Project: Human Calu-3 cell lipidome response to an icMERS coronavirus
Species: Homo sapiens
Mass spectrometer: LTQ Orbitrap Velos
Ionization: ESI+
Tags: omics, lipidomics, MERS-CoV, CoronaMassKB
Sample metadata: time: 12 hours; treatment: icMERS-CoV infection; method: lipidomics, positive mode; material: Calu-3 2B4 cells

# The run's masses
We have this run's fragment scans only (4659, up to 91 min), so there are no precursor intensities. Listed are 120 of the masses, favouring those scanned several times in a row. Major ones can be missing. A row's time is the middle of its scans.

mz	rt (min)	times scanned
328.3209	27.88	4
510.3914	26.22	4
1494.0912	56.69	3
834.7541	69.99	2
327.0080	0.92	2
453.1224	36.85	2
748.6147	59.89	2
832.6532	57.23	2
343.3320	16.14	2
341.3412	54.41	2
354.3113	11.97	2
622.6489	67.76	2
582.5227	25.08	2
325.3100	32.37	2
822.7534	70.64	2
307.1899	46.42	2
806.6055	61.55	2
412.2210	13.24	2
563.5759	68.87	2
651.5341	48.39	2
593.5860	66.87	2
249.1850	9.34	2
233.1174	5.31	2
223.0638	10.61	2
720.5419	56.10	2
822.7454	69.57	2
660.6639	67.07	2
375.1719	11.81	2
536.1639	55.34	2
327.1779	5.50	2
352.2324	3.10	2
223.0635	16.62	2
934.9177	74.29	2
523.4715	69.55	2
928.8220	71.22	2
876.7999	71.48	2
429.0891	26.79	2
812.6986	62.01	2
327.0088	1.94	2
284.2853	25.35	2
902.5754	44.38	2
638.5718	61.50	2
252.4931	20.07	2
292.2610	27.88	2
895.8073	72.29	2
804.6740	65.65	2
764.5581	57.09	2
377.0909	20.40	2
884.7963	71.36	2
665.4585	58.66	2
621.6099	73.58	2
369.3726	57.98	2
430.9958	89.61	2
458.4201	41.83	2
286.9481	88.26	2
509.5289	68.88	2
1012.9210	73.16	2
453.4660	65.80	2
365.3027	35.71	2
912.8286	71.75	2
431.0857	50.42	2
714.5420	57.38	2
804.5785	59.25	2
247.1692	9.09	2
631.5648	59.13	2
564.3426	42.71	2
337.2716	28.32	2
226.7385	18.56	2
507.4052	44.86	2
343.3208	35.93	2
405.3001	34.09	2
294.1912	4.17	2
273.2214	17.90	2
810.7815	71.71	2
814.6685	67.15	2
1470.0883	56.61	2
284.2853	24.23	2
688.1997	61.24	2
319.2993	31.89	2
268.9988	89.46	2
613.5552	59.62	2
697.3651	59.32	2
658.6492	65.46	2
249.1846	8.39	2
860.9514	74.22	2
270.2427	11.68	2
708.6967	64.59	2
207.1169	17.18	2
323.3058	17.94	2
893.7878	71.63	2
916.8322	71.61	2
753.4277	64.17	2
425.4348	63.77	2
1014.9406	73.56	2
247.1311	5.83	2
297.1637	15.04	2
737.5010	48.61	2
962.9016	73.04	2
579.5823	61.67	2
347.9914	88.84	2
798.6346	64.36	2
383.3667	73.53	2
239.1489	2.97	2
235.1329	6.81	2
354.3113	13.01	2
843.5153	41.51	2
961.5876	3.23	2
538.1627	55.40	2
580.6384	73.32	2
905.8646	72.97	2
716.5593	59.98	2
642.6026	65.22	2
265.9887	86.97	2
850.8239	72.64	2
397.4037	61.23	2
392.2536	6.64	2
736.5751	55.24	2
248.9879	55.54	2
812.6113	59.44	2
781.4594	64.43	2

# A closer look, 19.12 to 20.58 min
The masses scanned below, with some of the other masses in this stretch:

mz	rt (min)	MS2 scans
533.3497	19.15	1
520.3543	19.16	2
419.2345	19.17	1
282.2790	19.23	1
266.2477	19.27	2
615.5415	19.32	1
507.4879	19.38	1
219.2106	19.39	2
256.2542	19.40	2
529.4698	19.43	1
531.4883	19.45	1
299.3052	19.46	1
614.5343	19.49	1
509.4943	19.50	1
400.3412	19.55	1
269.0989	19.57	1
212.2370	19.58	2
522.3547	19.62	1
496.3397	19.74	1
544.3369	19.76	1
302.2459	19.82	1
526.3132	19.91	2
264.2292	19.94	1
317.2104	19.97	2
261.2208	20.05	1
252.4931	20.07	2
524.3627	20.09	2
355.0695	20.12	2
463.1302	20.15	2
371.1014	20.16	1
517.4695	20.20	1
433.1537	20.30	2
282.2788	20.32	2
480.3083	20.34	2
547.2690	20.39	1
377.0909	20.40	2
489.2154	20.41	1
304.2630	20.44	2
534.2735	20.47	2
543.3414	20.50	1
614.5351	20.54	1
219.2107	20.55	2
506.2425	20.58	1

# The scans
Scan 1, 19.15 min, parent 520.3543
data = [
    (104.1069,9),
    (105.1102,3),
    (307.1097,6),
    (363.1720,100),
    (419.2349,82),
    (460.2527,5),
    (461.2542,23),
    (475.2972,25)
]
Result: [M+NH4]+ of C30H47O4P; best candidate, uncertain: bis(2,4-ditert-butylphenyl) ethyl phosphate, CCOP(=O)(Oc1ccc(C(C)(C)C)cc1C(C)(C)C)Oc1ccc(C(C)(C)C)cc1C(C)(C)C.
Peak assignments: 307.1097 C16H20O4P+; 363.1720 C20H28O4P+ (loss of C10H23N); 419.2349 C24H36O4P+ (loss of C6H15N); 475.2972 C28H44O4P+ (loss of C2H7N)
Possible structures for C30H47O4P [M+NH4]+ (probability): bis(2,4-ditert-butylphenyl) ethyl phosphate, CCOP(=O)(Oc1ccc(C(C)(C)C)cc1C(C)(C)C)Oc1ccc(C(C)(C)C)cc1C(C)(C)C, p=0.62; something else, p=0.38

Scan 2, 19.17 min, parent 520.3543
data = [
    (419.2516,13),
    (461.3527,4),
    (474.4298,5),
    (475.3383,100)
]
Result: Tentative composition C30H51NO4P+. A better scan would help confirm this.

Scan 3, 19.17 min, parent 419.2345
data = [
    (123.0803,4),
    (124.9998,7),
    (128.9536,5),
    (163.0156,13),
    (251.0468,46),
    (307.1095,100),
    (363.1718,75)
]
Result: Ion C24H36O4P+, likely [M+H]+ of C24H35O4P; structure open.
Peak assignments: 123.0803 C8H11O+; 124.9998 C2H6O4P+; 163.0156 C5H8O4P+; 251.0468 C12H12O4P+ (loss of C12H24); 307.1095 C16H20O4P+ (loss of C8H16); 363.1718 C20H28O4P+ (loss of C4H8)
Possible structures for C24H35O4P [M+H]+ (probability): CC(C)(C)c1ccc(OP(=O)(O)Oc2ccccc2C(C)(C)C)c(C(C)(C)C)c1, p=0.08; CCCCOP(=O)(Oc1ccc(C(C)(C)C)cc1)Oc1ccc(C(C)(C)C)cc1 (in silico), p=0.03; CC(C)(C)c1cc(C(C)(C)C)c(OP(=O)(O)Oc2ccccc2)c(C(C)(C)C)c1 (in silico), p=0.03; something else, p=0.86

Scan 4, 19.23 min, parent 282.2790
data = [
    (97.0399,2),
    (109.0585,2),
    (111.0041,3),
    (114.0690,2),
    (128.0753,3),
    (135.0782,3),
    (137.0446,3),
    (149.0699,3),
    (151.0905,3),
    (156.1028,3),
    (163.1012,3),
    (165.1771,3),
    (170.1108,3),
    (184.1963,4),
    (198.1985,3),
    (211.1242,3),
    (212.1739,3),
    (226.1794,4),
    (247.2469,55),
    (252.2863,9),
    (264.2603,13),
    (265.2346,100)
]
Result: Tentative composition C18H36NO+. A better scan would help confirm this. Some main peaks are unassigned, so the spectrum may be mixed.

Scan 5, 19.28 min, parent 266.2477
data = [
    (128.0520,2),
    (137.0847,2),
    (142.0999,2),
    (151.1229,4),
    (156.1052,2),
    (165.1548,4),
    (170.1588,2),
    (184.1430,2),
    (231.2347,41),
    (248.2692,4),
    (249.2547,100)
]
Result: Tentative composition C17H32NO+. Some main peaks are unassigned, so the spectrum may be mixed.

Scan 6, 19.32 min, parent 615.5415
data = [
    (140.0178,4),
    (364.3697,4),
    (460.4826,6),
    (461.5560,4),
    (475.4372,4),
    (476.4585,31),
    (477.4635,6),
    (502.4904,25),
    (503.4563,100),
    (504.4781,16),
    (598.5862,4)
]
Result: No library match. Candidate ion formulas, none certain: C34H71N4O5+ 0.08.

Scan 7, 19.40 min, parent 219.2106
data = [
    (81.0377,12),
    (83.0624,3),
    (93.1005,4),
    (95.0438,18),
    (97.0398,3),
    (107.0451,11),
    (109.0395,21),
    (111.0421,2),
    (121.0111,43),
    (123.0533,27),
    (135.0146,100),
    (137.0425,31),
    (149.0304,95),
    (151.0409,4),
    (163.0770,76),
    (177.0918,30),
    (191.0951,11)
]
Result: The ion is C16H27+. A better scan would help confirm this. Some main peaks are unassigned, so the spectrum may be mixed.

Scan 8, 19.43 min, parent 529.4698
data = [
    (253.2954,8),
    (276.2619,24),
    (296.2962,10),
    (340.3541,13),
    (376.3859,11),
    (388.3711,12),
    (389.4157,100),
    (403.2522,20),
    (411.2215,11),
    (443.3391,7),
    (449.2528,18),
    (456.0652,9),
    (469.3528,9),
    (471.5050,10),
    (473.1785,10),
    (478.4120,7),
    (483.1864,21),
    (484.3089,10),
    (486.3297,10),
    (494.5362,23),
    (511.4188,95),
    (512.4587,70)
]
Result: Tentative composition C32H62N2NaO2+. Another ion of the same compound would help confirm this. Some main peaks are unassigned, so the spectrum may be mixed.

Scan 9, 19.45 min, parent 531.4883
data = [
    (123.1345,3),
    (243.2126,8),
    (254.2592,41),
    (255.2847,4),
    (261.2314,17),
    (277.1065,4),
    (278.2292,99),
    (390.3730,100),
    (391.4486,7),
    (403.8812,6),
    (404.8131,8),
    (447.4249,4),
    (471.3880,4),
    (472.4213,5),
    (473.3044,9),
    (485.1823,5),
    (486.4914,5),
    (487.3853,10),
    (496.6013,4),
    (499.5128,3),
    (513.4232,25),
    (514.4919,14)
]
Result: Tentative composition C34H63N2O2+. A better scan would help confirm this.

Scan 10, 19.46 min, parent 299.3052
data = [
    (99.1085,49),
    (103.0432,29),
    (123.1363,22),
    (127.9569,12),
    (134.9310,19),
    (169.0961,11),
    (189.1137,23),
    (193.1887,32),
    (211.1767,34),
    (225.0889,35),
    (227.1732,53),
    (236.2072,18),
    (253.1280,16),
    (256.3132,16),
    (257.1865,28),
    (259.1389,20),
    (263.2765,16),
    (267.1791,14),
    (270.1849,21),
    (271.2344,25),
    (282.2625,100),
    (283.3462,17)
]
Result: Tentative composition C18H39N2O+. Another ion of the same compound would help confirm this.

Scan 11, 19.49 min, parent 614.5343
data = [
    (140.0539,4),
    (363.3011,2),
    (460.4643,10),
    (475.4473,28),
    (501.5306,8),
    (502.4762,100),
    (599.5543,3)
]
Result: Tentative composition C36H72NO6+. A better scan would help confirm this.
Peak assignments: 502.4762 C34H62O2+•

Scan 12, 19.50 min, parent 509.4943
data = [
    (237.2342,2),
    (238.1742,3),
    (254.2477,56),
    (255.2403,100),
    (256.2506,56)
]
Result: Tentative composition C32H63N2O2+. The selected precursor is its M+2 isotope peak.

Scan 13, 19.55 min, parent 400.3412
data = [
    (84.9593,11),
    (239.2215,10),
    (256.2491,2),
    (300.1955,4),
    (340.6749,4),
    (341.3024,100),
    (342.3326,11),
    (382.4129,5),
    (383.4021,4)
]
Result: Tentative composition C23H46NO4+.

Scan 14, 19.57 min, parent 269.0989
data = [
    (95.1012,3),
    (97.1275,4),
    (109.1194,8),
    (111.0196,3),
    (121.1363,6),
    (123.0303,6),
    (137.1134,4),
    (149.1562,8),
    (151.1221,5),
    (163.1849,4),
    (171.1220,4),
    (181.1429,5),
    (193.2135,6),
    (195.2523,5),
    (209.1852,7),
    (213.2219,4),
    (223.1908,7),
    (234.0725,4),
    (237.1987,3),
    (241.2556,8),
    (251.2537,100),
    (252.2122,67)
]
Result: Tentative composition C17H17OS+. A better scan would help confirm this.

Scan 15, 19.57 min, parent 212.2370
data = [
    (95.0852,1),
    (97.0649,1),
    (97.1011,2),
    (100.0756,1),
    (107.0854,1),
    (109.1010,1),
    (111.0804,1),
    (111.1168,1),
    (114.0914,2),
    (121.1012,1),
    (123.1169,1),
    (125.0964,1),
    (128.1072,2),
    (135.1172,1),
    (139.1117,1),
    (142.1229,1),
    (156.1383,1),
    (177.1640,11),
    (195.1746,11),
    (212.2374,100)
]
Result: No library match. Formula: undetermined. Fragments with one fitting formula: 111.1168 C8H15+, 97.1011 C7H13+.

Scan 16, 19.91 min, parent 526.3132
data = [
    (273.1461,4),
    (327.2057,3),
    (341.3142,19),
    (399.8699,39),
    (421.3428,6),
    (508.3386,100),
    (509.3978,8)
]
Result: Tentative composition C24H49NO9P+. A better scan would help confirm this. Some main peaks are unassigned, so the spectrum may be mixed.

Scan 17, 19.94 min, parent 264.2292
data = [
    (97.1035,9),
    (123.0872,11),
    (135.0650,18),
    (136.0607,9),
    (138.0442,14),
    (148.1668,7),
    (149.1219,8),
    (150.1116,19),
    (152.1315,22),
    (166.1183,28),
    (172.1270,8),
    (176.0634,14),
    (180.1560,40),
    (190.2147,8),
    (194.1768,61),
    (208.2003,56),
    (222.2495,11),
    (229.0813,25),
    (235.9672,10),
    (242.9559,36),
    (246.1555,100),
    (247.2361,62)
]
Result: Tentative composition C15H31NNaO+. Another ion of the same compound would help confirm this.

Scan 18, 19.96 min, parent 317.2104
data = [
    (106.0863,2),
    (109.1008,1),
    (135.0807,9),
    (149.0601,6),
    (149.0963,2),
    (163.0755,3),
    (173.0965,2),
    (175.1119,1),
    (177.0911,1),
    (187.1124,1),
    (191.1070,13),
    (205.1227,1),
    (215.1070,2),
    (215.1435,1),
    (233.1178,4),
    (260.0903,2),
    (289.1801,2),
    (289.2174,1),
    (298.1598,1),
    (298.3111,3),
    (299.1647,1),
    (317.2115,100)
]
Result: The ion is C20H29O3+.
Peak assignments: 109.1008 C8H13+; 135.0807 C9H11O+ (loss of C11H18O2); 149.0601 C9H9O2+ (loss of C11H20O); 149.0963 C10H13O+ (loss of C10H16O2); 163.0755 C10H11O2+ (loss of C10H18O); 173.0965 C12H13O+ (loss of C8H16O2); 175.1119 C12H15O+ (loss of C8H14O2); 177.0911 C11H13O2+ (loss of C9H16O); 187.1124 C13H15O+ (loss of C7H14O2); 191.1070 C12H15O2+ (loss of C8H14O); 205.1227 C13H17O2+ (loss of C7H12O); 215.1070 C14H15O2+ (loss of C6H14O); 215.1435 C15H19O+ (loss of C5H10O2); 233.1178 C14H17O3+ (loss of C6H12); 289.1801 C18H25O3+ (loss of C2H4); 289.2174 C19H29O2+ (loss of CO); 317.2115 precursor

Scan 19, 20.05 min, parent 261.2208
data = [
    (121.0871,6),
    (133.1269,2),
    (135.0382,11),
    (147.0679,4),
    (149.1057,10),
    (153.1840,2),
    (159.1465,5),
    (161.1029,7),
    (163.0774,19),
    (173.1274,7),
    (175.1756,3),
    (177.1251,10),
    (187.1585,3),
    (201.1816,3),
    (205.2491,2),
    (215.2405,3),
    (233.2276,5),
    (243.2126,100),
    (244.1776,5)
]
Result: The ion is C18H29O+. A better scan would help confirm this.

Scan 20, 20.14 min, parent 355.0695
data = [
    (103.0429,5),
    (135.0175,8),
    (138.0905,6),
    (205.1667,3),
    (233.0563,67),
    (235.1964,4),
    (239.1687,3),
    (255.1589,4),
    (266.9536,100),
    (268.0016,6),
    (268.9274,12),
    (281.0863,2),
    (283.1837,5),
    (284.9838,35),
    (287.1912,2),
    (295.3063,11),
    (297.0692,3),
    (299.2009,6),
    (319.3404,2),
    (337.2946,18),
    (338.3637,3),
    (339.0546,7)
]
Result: Likely siloxane background ion. A better scan would help confirm this.

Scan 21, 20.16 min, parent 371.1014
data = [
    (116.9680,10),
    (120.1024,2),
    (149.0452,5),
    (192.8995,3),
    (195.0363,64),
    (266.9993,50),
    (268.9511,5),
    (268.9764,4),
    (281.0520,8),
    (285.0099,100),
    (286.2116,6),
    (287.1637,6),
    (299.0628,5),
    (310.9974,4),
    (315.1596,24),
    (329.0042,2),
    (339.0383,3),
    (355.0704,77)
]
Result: Likely siloxane background ion.

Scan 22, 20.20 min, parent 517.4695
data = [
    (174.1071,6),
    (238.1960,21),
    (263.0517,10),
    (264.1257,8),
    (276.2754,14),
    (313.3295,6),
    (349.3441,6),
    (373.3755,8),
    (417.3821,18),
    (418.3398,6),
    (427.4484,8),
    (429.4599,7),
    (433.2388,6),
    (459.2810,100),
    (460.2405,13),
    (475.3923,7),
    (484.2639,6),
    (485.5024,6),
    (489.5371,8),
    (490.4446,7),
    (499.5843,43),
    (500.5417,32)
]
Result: Tentative composition C31H62N2NaO2+. Another ion of the same compound would help confirm this.

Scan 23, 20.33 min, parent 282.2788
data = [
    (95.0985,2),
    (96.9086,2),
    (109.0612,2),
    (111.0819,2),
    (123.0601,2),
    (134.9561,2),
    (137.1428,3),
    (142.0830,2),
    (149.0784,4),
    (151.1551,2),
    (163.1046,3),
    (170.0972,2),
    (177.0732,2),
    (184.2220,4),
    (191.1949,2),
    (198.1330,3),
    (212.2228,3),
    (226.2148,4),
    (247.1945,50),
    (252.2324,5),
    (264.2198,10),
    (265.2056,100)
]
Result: Tentative composition C18H36NO+. Some main peaks are unassigned, so the spectrum may be mixed.

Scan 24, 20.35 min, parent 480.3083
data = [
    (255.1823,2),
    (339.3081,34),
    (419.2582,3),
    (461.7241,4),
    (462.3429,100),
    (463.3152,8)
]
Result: The ion is C23H47NO7P+. A better scan would help confirm this. Some main peaks are unassigned, so the spectrum may be mixed.

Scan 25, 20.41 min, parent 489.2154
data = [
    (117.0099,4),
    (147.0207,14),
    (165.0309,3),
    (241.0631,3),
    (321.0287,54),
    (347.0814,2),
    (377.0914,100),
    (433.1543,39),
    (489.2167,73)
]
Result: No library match. Candidate ion formulas, none certain: C23H39O7P2+ 0.21. Mass differences fit C4H8 to 433.1543.

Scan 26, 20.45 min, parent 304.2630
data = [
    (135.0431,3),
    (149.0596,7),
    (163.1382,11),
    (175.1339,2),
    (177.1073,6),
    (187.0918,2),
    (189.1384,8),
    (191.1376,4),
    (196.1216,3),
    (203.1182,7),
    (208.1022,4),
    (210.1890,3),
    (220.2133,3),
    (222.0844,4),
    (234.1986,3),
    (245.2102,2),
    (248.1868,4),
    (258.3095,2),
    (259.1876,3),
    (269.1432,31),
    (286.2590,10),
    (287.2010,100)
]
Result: The ion is C20H34NO+. A better scan would help confirm this. Some main peaks are unassigned, so the spectrum may be mixed.

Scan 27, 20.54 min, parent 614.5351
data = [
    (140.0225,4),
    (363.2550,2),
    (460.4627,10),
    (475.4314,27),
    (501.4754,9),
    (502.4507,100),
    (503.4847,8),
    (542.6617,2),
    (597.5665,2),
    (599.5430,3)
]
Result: Likely inorganic or metal-containing ion. A better scan would help confirm this.

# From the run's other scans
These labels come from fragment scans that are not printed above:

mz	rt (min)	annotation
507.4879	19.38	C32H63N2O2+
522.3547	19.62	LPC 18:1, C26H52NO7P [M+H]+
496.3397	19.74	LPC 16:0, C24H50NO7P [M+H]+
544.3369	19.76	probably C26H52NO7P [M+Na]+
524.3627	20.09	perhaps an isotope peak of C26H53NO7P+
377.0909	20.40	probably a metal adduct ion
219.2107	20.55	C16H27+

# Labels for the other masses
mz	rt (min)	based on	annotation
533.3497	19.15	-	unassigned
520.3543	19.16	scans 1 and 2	tentatively bis(2,4-ditert-butylphenyl) ethyl phosphate, C30H47O4P [M+NH4]+, usually a lab contaminant
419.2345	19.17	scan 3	probably C24H35O4P [M+H]+
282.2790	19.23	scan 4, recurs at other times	tentatively C18H36NO+ (the spectrum may be mixed) (perhaps background, or a peak's tail)
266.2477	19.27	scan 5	tentatively C17H32NO+ (the spectrum may be mixed)
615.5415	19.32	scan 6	unassigned
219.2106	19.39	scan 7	probably C16H27+ (the spectrum may be mixed)
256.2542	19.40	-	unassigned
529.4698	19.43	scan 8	tentatively C32H62N2NaO2+ (the spectrum may be mixed)
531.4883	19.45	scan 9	tentatively C34H63N2O2+
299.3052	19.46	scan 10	tentatively C18H39N2O+
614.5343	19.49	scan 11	tentatively C36H72NO6+
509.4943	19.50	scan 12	perhaps an isotope peak of C32H63N2O2+
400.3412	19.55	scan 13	tentatively C23H46NO4+
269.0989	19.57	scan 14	tentatively C17H17OS+
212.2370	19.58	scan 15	unassigned
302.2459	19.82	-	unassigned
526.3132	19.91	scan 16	tentatively C24H49NO9P+ (the spectrum may be mixed)
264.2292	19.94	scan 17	tentatively C15H31NNaO+
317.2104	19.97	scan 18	C20H29O3+
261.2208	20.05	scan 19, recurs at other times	probably C18H29O+ (perhaps background, or a peak's tail)
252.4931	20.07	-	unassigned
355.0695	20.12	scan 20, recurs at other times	probably a siloxane background ion (perhaps background, or a peak's tail)
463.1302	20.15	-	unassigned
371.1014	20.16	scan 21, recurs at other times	probably a siloxane background ion (perhaps background, or a peak's tail)
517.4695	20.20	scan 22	tentatively C31H62N2NaO2+
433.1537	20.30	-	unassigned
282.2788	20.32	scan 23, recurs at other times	tentatively C18H36NO+ (the spectrum may be mixed) (perhaps background, or a peak's tail)
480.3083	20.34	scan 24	probably C23H47NO7P+ (the spectrum may be mixed)
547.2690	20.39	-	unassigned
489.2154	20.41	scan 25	unassigned
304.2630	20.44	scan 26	probably C20H34NO+ (the spectrum may be mixed)
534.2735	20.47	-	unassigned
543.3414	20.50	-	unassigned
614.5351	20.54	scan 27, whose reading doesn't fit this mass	unassigned
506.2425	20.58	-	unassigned